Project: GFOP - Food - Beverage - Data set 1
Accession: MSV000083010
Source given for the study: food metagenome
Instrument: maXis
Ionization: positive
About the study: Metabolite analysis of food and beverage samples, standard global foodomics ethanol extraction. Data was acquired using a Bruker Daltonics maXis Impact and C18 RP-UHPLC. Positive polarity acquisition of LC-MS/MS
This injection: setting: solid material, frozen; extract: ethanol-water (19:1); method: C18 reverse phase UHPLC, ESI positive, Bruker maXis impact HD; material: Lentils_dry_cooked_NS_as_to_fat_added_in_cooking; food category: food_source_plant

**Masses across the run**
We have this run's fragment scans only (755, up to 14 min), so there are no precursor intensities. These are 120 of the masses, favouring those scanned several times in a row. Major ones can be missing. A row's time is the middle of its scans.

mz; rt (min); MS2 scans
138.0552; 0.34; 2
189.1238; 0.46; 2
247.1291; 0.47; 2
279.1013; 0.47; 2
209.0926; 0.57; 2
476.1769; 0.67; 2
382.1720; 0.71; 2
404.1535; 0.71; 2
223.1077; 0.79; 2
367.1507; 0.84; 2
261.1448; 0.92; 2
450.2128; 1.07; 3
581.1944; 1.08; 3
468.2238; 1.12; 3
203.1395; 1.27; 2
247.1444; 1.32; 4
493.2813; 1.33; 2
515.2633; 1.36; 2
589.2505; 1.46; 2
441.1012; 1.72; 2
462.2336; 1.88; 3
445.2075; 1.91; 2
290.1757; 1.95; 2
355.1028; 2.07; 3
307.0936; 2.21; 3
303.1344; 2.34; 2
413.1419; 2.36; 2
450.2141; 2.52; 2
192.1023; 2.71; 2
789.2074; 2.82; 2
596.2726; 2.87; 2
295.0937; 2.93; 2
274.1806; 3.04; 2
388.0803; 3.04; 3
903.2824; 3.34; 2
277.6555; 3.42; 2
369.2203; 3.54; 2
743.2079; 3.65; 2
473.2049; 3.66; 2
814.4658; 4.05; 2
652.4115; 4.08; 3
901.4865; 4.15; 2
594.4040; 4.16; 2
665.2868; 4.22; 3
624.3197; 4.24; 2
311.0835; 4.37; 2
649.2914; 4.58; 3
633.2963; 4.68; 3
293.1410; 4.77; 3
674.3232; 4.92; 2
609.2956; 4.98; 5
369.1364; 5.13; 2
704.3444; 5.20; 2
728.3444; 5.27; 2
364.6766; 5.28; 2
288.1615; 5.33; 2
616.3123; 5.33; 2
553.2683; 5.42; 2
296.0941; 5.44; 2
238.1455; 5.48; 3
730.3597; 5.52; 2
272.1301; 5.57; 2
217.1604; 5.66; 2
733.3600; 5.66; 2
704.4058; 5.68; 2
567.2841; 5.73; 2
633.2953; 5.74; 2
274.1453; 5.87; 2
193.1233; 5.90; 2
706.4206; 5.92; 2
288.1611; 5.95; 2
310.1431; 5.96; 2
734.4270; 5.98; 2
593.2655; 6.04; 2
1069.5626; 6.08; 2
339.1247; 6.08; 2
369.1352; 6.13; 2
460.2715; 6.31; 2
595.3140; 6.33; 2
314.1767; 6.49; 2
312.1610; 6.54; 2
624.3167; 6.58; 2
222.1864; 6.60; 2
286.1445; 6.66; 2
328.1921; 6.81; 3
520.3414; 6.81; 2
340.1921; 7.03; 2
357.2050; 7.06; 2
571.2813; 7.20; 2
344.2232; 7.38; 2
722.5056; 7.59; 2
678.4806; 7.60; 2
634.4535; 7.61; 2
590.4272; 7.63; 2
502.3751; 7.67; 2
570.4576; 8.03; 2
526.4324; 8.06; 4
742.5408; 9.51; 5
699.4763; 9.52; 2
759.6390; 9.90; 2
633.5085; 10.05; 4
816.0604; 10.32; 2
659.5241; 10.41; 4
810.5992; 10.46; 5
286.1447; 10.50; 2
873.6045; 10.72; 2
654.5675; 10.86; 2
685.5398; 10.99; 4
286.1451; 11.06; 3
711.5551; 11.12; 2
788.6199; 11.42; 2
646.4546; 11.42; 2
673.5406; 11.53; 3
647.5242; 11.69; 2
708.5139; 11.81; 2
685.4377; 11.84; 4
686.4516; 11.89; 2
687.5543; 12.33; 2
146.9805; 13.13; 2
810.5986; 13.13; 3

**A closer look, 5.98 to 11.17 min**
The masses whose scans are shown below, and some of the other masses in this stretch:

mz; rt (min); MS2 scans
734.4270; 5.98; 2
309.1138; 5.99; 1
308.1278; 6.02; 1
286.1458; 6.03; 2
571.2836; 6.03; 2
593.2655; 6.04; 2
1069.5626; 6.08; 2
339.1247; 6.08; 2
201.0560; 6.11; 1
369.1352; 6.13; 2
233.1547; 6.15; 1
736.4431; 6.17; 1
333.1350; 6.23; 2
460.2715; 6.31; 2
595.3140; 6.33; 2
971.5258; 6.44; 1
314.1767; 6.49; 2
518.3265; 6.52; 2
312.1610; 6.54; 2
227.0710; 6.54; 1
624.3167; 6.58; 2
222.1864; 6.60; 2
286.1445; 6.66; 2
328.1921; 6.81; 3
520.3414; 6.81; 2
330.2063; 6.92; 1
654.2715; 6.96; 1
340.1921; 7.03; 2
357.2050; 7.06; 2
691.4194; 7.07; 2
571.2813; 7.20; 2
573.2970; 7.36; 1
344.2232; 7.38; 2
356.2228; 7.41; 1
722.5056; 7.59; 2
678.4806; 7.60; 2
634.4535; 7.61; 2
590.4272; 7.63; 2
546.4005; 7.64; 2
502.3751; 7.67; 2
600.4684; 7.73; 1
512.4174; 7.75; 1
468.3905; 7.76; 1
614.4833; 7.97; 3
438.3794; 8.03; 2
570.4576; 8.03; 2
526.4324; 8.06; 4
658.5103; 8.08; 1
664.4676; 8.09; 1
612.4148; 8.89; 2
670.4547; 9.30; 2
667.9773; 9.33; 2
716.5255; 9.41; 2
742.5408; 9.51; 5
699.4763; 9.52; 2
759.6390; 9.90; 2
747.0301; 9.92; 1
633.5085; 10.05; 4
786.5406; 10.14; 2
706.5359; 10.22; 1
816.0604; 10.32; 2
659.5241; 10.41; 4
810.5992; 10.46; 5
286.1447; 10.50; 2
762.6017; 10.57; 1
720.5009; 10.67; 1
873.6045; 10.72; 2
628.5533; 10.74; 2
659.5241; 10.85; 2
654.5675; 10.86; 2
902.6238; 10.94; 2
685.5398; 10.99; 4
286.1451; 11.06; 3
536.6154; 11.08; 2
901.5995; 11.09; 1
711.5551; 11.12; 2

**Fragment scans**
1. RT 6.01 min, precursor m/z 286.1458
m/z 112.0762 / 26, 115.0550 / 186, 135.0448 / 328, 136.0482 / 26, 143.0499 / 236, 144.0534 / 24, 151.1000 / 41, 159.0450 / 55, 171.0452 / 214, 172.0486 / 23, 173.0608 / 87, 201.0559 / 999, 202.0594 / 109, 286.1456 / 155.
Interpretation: Putatively Piperine (C17H19NO3, [M+H]+): O=C(C=CC=Cc1ccc2c(c1)OCO2)N1CCCCC1.
Assigned peaks: m/z 286.1456 C17H20NO3+ precursor; m/z 201.0559 C12H9O3+ loss of C5H11N; m/z 173.0608 C11H9O2+; m/z 171.0452 C11H7O2+; m/z 159.0450 C10H7O2+; m/z 143.0499 C10H7O+; m/z 135.0448 C8H7O2+; m/z 115.0550 C9H7+; m/z 112.0762 C6H10NO+

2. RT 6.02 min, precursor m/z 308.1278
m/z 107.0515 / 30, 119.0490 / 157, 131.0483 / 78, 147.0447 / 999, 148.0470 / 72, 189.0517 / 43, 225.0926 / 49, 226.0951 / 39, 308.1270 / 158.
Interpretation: Comes out with scan 1, and the two masses fit one molecule, C17H19NO3, as [M+H]+ there and [M+Na]+ here. [M+Na]+ of C17H19NO3, probably Piperine, O=C(C=CC=Cc1ccc2c(c1)OCO2)N1CCCCC1. This ion alone may not settle the call. (p = 0.87).
Assigned peaks: m/z 308.1270 C17H19NNaO3+ precursor; m/z 225.0926 C15H13O2+ loss of C2H6NNaO; m/z 189.0517 C9H10NaO3+; m/z 147.0447 C9H7O2+

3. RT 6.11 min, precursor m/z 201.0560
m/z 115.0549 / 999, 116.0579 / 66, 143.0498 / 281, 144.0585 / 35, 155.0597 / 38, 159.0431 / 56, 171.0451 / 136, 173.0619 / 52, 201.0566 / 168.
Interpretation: Ion formula C12H9O3+; adduct and structure open. (p = 1.00). Likely class: Benzodioxoles.
Assigned peaks: m/z 201.0566 C12H9O3+ precursor; m/z 173.0619 C11H9O2+ loss of CO; m/z 171.0451 C11H7O2+ loss of CH2O; m/z 159.0431 C10H7O2+ loss of C2H2O; m/z 143.0498 C10H7O+ loss of C2H2O2; m/z 115.0549 C9H7+ loss of C3H2O3

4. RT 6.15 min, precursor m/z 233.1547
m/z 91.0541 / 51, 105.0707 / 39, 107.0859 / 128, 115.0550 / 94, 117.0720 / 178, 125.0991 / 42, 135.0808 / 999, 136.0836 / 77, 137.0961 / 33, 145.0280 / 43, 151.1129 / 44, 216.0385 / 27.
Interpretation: Ion formula C15H21O2+; adduct and structure open. (p = 0.99).
Assigned peaks: m/z 151.1129 C10H15O+ loss of C5H6O; m/z 135.0808 C9H11O+ loss of C6H10O; m/z 117.0720 C9H9+; m/z 115.0550 C9H7+; m/z 107.0859 C8H11+; m/z 91.0541 C7H7+
Possible structures for C15H20O2 [M+H]+ (probability): 0.09 CC(C)=CC(=O)CC(C)c1ccc(C)cc1O; 0.06 Turmeronol A, CC(C)=CC(=O)CC(C)c1ccc(C)c(O)c1; 0.85 other

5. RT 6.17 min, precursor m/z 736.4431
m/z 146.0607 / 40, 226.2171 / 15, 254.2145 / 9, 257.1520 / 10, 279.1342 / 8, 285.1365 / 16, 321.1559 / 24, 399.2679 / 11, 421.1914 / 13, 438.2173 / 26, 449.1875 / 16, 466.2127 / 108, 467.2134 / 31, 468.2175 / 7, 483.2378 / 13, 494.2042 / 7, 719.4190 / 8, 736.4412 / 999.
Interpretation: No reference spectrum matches. Formula candidates: C43H62NO9+, score 0.16.

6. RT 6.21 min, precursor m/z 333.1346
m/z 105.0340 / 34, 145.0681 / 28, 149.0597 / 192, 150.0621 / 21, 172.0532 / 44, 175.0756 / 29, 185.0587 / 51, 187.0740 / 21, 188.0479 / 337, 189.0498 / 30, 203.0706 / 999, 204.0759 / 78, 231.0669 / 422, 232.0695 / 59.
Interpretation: Likely formula C18H20O6 ([M+H]+, ion C18H21O6+). (p = 0.97).
Assigned peaks: m/z 231.0669 C13H11O4+; m/z 203.0706 C12H11O3+; m/z 185.0587 C12H9O2+; m/z 149.0597 C9H9O2+

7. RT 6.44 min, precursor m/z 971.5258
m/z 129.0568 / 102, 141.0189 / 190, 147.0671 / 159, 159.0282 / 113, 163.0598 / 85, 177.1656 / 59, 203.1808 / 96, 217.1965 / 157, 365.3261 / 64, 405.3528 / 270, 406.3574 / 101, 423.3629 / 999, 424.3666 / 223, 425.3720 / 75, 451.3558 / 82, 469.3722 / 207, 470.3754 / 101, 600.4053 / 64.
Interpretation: Likely formula C49H78O19 ([M+H]+, ion C49H79O19+). (p = 0.95).
Assigned peaks: m/z 469.3722 C31H49O3+; m/z 451.3558 C31H47O2+; m/z 423.3629 C30H47O+; m/z 405.3528 C30H45+; m/z 217.1965 C16H25+; m/z 203.1808 C15H23+; m/z 177.1656 C13H21+; m/z 163.0598 C6H11O5+; m/z 159.0282 C6H7O5+; m/z 147.0671 C6H11O4+; m/z 141.0189 C6H5O4+; m/z 129.0568 C6H9O3+

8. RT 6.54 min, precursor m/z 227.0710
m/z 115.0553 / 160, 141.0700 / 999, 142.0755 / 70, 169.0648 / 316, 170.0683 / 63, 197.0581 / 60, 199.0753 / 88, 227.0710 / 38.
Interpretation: Ion formula C14H11O3+; adduct and structure open. (p = 0.99).
Assigned peaks: m/z 227.0710 C14H11O3+ precursor; m/z 199.0753 C13H11O2+ loss of CO; m/z 169.0648 C12H9O+ loss of C2H2O2; m/z 141.0700 C11H9+ loss of C3H2O3; m/z 115.0553 C9H7+
Possible structures (probability): 0.10 O=C1C=CCC(C=Cc2ccc3c(c2)OCO3)O1 as [M+H-H2O]+; 0.06 3-(1,3-benzodioxol-5-yl)benzaldehyde, O=Cc1cccc(-c2ccc3c(c2)OCO3)c1 as [M+H]+; 0.05 6-phenyl-1,3-benzodioxole-5-carbaldehyde, O=Cc1cc2c(cc1-c1ccccc1)OCO2 as [M+H]+; 0.04 4-(1,3-benzodioxol-5-yl)benzaldehyde, O=Cc1ccc(-c2ccc3c(c2)OCO3)cc1 as [M+H]+; 0.04 7-(1,3-benzodioxol-5-yl)hepta-2,4,6-trienoic acid, O=C(O)C=CC=CC=Cc1ccc2c(c1)OCO2 as [M+H-H2O]+; 0.71 other

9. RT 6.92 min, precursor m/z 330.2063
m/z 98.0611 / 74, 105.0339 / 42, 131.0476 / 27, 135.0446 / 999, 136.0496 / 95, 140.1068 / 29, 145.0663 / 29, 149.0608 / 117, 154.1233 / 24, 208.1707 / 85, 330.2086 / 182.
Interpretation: Ion formula C20H28NO3+; adduct and structure open. (p = 1.00). Likely class: Benzodioxoles.
Assigned peaks: m/z 330.2086 C20H28NO3+ precursor; m/z 208.1707 C13H22NO+; m/z 149.0608 C9H9O2+; m/z 135.0446 C8H7O2+; m/z 105.0339 C7H5O+; m/z 98.0611 C5H8NO+

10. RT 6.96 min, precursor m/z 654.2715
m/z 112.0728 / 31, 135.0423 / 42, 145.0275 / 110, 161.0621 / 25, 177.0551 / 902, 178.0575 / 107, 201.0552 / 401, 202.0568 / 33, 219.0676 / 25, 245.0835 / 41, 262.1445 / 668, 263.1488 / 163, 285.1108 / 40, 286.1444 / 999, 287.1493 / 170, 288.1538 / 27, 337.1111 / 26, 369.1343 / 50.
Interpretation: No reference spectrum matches. Formula candidates: C26H44N3O16+, score 0.12.

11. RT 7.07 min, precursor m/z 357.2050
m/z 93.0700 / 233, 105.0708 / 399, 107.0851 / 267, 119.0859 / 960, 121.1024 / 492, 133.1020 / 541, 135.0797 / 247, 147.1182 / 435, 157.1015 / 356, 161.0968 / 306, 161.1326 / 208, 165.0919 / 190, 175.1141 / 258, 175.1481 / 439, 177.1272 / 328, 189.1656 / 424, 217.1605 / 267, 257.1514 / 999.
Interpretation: Likely formula C20H30O4 ([M+Na]+, ion C20H30NaO4+). (p = 0.90).
Assigned peaks: m/z 257.1514 C15H22NaO2+; m/z 217.1605 C15H21O+; m/z 189.1656 C14H21+; m/z 175.1141 C12H15O+; m/z 165.0919 C10H13O2+; m/z 161.1326 C12H17+; m/z 161.0968 C11H13O+; m/z 157.1015 C12H13+; m/z 147.1182 C11H15+; m/z 133.1020 C10H13+; m/z 121.1024 C9H13+; m/z 119.0859 C9H11+; m/z 105.0708 C8H9+; m/z 93.0700 C7H9+
Possible structures for C20H30O4 [M+Na]+ (probability): 0.18 Crispanone, CC=C(C)C(=O)OC1C=C(C)CCC2(O)C(C(C)C)CC(=O)C12C; 0.09 Lapidine, CC=C(C)C(=O)OC1CC(C)=CC(=O)C2(C)CCC(O)(C(C)C)C12; 0.73 other

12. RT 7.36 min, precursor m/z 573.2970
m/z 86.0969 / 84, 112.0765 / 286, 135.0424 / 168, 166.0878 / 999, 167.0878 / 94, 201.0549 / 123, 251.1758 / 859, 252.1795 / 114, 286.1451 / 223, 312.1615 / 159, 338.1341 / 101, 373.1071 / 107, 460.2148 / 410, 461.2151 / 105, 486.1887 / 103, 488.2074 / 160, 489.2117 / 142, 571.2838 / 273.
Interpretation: Likely formula C34H40N2O6 ([M+H]+, ion C34H41N2O6+). (p = 0.98).
Assigned peaks: m/z 488.2074 C29H30NO6+ loss of C5H11N; m/z 486.1887 C29H28NO6+ loss of C5H13N; m/z 461.2151 C32H29O3+; m/z 460.2148 C28H30NO5+; m/z 373.1071 C23H17O5+; m/z 312.1615 C19H22NO3+; m/z 286.1451 C17H20NO3+; m/z 251.1758 C14H23N2O2+; m/z 201.0549 C12H9O3+; m/z 167.0878 C13H11+; m/z 166.0878 C9H12NO2+; m/z 112.0765 C6H10NO+; m/z 86.0969 C5H12N+
Possible structures for C34H40N2O6 [M+H]+ (probability): 0.05 O=C(C1C=CC(c2ccc3c(c2)OCO3)C(C(=O)N2CCCCC2)C1CCc1ccc2c(c1)OCO2)N1CCCCC1; 0.04 O=C(C1C(C=Cc2ccc3c(c2)OCO3)C(CCc2ccc3c(c2)OCO3)C1C(=O)N1CCCCC1)N1CCCCC1 (in silico); 0.03 O=C(C=CC1C(CCc2ccc3c(c2)OCO3)C(C(=O)N2CCCCC2)C1c1ccc2c(c1)OCO2)N1CCCCC1; 0.88 other

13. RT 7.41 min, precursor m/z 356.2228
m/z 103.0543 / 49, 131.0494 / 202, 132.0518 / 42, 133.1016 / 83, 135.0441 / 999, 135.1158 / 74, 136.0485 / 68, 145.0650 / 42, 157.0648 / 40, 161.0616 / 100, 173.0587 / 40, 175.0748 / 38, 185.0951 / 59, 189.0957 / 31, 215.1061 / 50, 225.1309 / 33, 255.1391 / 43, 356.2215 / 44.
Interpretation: Ion formula C22H30NO3+; adduct and structure open. (p = 1.00).
Assigned peaks: m/z 356.2215 C22H30NO3+ precursor; m/z 255.1391 C17H19O2+; m/z 215.1061 C14H15O2+; m/z 185.0951 C13H13O+; m/z 173.0587 C11H9O2+; m/z 161.0616 C10H9O2+; m/z 145.0650 C10H9O+; m/z 135.1158 C10H15+; m/z 135.0441 C8H7O2+; m/z 133.1016 C10H13+; m/z 131.0494 C9H7O+; m/z 103.0543 C8H7+

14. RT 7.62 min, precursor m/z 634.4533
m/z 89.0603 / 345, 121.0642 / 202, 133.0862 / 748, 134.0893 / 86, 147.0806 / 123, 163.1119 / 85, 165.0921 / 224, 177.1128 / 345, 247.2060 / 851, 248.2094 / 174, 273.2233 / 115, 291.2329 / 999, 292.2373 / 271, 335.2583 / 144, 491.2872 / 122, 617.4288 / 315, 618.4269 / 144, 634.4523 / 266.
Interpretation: Formula C33H60O10, ion [M+NH4]+. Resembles Nonoxynol-9 (CCCCCCCCCc1ccc(OCCOCCOCCOCCOCCOCCOCCOCCOCCO)cc1) but not peak for peak; possibly an isomer.
Assigned peaks: m/z 634.4523 C33H64NO10+ precursor; m/z 617.4288 C33H61O10+ loss of NH3; m/z 491.2872 C24H43O10+; m/z 335.2583 C21H35O3+; m/z 291.2329 C19H31O2+; m/z 273.2233 C19H29O+; m/z 247.2060 C17H27O+; m/z 177.1128 C8H17O4+; m/z 165.0921 C10H13O2+; m/z 163.1119 C11H15O+; m/z 147.0806 C10H11O+; m/z 133.0862 C6H13O3+; m/z 121.0642 C8H9O+; m/z 89.0603 C4H9O2+

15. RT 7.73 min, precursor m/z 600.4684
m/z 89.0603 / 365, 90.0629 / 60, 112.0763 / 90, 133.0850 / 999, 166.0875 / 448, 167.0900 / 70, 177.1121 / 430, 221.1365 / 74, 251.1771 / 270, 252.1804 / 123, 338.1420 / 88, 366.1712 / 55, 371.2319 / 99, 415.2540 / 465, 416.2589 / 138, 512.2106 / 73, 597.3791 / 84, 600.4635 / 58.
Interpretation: Ion formula C30H66NO10+; adduct and structure open. (p = 1.00).
Assigned peaks: m/z 600.4635 C30H66NO10+ precursor; m/z 415.2540 C18H39O10+; m/z 371.2319 C16H35O9+; m/z 177.1121 C8H17O4+; m/z 166.0875 C9H12NO2+; m/z 133.0850 C6H13O3+; m/z 89.0603 C4H9O2+

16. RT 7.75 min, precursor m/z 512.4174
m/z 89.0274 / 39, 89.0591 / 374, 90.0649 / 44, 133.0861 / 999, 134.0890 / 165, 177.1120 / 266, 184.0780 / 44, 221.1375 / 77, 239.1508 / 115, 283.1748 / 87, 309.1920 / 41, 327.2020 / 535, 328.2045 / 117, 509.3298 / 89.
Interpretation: Likely formula C26H54O8 ([M+NH4]+, ion C26H58NO8+). (p = 0.93). Likely class: Organooxygen compounds.
Assigned peaks: m/z 327.2020 C14H31O8+; m/z 283.1748 C12H27O7+; m/z 239.1508 C10H23O6+; m/z 221.1375 C10H21O5+; m/z 177.1120 C8H17O4+; m/z 133.0861 C6H13O3+; m/z 89.0591 C4H9O2+
Possible structures for C26H54O8 [M+NH4]+ (probability): 0.38 Dodecylheptaglycol, CCCCCCCCCCCCOCCOCCOCCOCCOCCOCCOCCO; 0.04 CCCCCCCCCCC(C)OCCOCCOCCOCCOCCOCCOCCO (in silico); 0.04 CCCCCCCC(CCCC)OCCOCCOCCOCCOCCOCCOCCO; 0.54 other

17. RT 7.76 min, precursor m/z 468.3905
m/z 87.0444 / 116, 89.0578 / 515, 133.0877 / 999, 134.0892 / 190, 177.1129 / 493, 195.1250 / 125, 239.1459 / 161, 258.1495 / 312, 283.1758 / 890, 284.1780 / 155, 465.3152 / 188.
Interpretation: Likely formula C24H50O7 ([M+NH4]+, ion C24H54NO7+). (p = 0.93). Likely class: Organooxygen compounds.
Assigned peaks: m/z 283.1758 C12H27O7+; m/z 195.1250 C8H19O5+; m/z 87.0444 C4H7O2+

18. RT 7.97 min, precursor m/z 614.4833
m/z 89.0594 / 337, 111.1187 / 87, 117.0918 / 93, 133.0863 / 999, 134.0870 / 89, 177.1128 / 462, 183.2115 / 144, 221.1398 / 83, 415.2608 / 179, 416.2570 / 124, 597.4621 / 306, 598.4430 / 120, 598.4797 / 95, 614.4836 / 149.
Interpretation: [M+NH4]+ of C31H64O10; a weak lead is CCCCCCCCCCCCCOCCOCCOCCOCCOCCOCCOCCOCCOCCO or something close to it. (p = 0.51).
Assigned peaks: m/z 614.4836 C31H68NO10+ precursor; m/z 597.4621 C31H65O10+ loss of NH3; m/z 221.1398 C10H21O5+; m/z 183.2115 C13H27+; m/z 177.1128 C8H17O4+; m/z 133.0863 C6H13O3+; m/z 117.0918 C6H13O2+; m/z 111.1187 C8H15+; m/z 89.0594 C4H9O2+
Possible structures for C31H64O10 [M+NH4]+ (probability): 0.37 CCCCCCCCCCCCCOCCOCCOCCOCCOCCOCCOCCOCCOCCO; 0.06 CC(C)CCCCCCCCCCOCCOCCOCCOCCOCCOCCOCCOCCOCCO; 0.04 CCCCCCCCCCC(C)COCCOCCOCCOCCOCCOCCOCCOCCOCCO; 0.53 other

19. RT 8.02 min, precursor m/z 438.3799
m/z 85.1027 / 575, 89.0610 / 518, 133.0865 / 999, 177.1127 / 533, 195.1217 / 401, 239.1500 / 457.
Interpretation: Likely formula C23H48O6 ([M+NH4]+, ion C23H52NO6+). (p = 0.95).
Assigned peaks: m/z 239.1500 C10H23O6+; m/z 195.1217 C8H19O5+; m/z 85.1027 C6H13+

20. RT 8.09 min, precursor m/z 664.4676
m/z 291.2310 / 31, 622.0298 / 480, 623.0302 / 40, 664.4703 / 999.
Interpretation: Best ion formula, uncertain: C32H67NNaO11+. This ion alone may not settle the call.

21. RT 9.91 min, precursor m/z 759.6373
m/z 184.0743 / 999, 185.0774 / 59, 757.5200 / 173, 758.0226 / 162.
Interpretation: Lipid: SM 38:1;O2 (C43H87N2O6P, [M+H]+). Only the total of carbons and double bonds is known.

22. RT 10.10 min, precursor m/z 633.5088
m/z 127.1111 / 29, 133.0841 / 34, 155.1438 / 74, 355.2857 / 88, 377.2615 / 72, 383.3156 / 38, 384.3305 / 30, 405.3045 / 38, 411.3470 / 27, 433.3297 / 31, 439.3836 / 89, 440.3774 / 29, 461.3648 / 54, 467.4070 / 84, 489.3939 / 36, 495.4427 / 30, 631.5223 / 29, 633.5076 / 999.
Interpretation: Likely formula C37H70O6 ([M+Na]+, ion C37H70NaO6+). (p = 0.94). Likely class: Glycerolipids.
Assigned peaks: m/z 633.5076 C37H70NaO6+ precursor; m/z 489.3939 C29H54NaO4+; m/z 461.3648 C27H50NaO4+; m/z 439.3836 C27H51O4+; m/z 433.3297 C25H46NaO4+; m/z 155.1438 C10H19O+; m/z 127.1111 C8H15O+

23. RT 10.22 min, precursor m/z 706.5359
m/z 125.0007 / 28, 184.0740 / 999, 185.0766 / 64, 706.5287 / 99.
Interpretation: Likely formula C38H76NO8P ([M+H]+, ion C38H77NO8P+). (p = 0.97). Likely class: Glycerophospholipids.
Assigned peaks: m/z 184.0740 C5H15NO4P+

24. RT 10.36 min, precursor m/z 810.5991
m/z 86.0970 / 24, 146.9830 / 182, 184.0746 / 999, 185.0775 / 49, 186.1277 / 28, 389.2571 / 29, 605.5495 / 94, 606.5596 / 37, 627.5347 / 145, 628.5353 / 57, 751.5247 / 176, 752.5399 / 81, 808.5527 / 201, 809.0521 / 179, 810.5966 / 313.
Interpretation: Likely formula C46H84NO8P ([M+H]+, ion C46H85NO8P+). A better scan would help confirm this. (p = 0.86).
Assigned peaks: m/z 810.5966 C46H85NO8P+ precursor; m/z 751.5247 C43H76O8P+ loss of C3H9N; m/z 146.9830 C4H4O4P+

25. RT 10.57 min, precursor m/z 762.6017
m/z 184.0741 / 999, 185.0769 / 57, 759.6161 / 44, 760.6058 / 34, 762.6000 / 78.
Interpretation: phosphatidylcholine; PC 34:0; C42H84NO8P; [M+H]+. Sum composition; the individual chains are not resolved.
Assigned peaks: m/z 762.6000 C42H85NO8P+ precursor; m/z 184.0741 C5H15NO4P+

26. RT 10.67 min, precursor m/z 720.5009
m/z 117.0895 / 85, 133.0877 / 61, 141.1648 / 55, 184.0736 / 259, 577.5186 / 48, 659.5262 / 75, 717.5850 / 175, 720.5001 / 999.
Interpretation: Best ion formula, uncertain: C41H71NO7P+. (p = 0.59).
Assigned peaks: m/z 720.5001 C41H71NO7P+ precursor; m/z 184.0736 C5H15NO4P+; m/z 141.1648 C10H21+

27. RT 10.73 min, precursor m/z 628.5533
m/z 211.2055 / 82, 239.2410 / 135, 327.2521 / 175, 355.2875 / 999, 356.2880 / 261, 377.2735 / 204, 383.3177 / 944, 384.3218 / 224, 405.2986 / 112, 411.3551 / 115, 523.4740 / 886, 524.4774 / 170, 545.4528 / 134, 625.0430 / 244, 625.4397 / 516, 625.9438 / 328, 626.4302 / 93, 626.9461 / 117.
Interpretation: Likely formula C37H70O6 ([M+NH4]+, ion C37H74NO6+). (p = 0.97).
Assigned peaks: m/z 523.4740 C33H63O4+; m/z 383.3177 C23H43O4+; m/z 355.2875 C21H39O4+; m/z 327.2521 C19H35O4+; m/z 211.2055 C14H27O+

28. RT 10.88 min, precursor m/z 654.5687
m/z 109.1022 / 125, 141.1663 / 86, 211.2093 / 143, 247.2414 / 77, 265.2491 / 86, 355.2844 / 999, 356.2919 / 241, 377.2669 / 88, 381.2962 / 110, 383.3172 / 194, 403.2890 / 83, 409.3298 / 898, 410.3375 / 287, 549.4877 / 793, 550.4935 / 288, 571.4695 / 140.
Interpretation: Likely formula C39H72O6 ([M+NH4]+, ion C39H76NO6+). (p = 1.00). Likely class: Glycerolipids.
Assigned peaks: m/z 549.4877 C35H65O4+; m/z 409.3298 C25H45O4+; m/z 383.3172 C23H43O4+; m/z 355.2844 C21H39O4+; m/z 247.2414 C18H31+; m/z 109.1022 C8H13+

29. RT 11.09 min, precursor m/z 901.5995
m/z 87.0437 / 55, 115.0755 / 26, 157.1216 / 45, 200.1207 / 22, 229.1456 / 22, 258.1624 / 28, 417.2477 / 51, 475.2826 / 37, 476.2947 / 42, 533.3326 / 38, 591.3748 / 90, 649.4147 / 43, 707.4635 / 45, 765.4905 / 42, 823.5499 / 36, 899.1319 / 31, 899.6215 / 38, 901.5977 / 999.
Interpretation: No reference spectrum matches. No confident formula. Neutral losses: C6H6 to 823.5499. Small ions: 87.0437 C4H7O2+.

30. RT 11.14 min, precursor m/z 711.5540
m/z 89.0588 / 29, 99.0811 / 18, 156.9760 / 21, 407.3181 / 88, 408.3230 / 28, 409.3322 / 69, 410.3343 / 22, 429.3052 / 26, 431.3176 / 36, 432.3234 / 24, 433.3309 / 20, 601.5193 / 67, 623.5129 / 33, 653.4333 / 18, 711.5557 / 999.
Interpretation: Best ion formula, uncertain: C43H76NaO6+.
Assigned peaks: m/z 711.5557 C43H76NaO6+ precursor; m/z 429.3052 C27H41O4+; m/z 99.0811 C6H11O+

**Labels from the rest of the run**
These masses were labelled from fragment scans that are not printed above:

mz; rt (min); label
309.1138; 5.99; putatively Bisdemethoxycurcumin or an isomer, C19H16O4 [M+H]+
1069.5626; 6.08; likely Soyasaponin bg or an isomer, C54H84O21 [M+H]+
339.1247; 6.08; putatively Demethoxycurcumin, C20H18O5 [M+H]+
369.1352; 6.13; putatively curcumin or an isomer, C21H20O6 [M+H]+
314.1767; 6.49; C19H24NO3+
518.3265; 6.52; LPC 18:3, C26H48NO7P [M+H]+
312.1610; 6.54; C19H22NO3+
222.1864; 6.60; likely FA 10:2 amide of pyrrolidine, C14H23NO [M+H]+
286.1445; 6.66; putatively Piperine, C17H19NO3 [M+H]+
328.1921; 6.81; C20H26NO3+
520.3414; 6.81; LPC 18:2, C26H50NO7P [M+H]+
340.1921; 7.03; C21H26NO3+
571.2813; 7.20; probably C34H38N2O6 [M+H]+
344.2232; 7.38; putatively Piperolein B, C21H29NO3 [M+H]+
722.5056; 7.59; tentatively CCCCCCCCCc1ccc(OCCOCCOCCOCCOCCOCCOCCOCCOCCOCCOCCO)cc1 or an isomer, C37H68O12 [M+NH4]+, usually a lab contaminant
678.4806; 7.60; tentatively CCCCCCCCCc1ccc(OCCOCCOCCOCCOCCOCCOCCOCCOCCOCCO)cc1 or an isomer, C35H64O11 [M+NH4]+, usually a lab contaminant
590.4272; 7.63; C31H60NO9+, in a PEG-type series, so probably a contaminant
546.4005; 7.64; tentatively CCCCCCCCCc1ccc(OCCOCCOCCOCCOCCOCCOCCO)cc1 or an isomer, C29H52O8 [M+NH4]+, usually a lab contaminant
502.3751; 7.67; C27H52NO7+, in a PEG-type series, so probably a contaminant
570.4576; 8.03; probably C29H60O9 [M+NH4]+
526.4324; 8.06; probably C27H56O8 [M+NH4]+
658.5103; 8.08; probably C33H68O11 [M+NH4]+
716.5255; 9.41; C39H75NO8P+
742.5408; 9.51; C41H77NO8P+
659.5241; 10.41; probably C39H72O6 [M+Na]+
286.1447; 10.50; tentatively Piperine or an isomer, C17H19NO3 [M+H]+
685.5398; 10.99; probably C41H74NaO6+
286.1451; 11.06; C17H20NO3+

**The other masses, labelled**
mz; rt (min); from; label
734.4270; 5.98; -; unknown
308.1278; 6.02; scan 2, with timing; probably [M+Na]+ of the molecule that gives 286.1458 (putatively Piperine)
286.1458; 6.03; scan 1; putatively Piperine, C17H19NO3 [M+H]+
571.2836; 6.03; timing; probably [2M+H]+ of the molecule that gives 286.1458 (putatively Piperine)
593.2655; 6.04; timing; probably [2M+Na]+ of the molecule that gives 286.1458 (putatively Piperine)
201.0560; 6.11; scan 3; C12H9O3+
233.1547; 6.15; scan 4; C15H21O2+
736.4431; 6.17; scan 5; unknown
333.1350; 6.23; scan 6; probably C18H20O6 [M+H]+
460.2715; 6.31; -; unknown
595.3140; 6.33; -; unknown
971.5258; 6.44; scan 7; probably C49H78O19 [M+H]+
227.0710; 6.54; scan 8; C14H11O3+
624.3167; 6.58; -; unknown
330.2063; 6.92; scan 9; C20H28NO3+
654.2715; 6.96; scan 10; unknown
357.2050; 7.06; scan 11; probably C20H30O4 [M+Na]+
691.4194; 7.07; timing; probably [2M+Na]+ of the molecule that gives 357.2050 (C20H30O4)
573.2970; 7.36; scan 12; probably C34H40N2O6 [M+H]+
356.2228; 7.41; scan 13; C22H30NO3+
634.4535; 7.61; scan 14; tentatively Nonoxynol-9 or an isomer, C33H60O10 [M+NH4]+, usually a lab contaminant
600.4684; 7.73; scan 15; C30H66NO10+
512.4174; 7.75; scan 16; probably C26H54O8 [M+NH4]+
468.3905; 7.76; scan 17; probably C24H50O7 [M+NH4]+
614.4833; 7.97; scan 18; tentatively CCCCCCCCCCCCCOCCOCCOCCOCCOCCOCCOCCOCCOCCO or an isomer, C31H64O10 [M+NH4]+, usually a lab contaminant
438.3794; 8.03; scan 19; probably C23H48O6 [M+NH4]+
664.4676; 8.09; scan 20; tentatively C32H67NNaO11+
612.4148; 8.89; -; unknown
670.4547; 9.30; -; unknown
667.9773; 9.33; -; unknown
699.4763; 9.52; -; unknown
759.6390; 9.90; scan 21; SM 38:1;O2, C43H87N2O6P [M+H]+
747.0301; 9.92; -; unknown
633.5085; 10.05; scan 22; probably C37H70O6 [M+Na]+
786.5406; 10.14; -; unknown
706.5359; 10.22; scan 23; probably C38H76NO8P [M+H]+
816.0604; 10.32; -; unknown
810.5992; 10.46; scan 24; probably C46H84NO8P [M+H]+
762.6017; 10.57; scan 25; PC 34:0, C42H84NO8P [M+H]+
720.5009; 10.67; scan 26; tentatively C41H71NO7P+
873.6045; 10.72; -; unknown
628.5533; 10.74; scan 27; probably C37H70O6 [M+NH4]+
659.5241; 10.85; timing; probably [M+Na]+ of the molecule that gives 654.5675 (C39H72O6)
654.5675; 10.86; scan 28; probably C39H72O6 [M+NH4]+
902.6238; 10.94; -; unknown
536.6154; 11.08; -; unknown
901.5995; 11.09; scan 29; unknown
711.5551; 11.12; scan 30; tentatively C43H76NaO6+

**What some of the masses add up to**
- At 6.03 min, 4 masses probably come from one molecule, putatively Piperine (C17H19NO3): 286.1458 [M+H]+, 308.1278 [M+Na]+, 571.2836 [2M+H]+ and 593.2655 [2M+Na]+.
- At 7.06 min, 2 masses probably come from one molecule, C20H30O4: 357.2050 [M+Na]+ and 691.4194 [2M+Na]+.
- At 10.86 min, 2 masses probably come from one molecule, C39H72O6: 654.5675 [M+NH4]+ and 659.5241 [M+Na]+.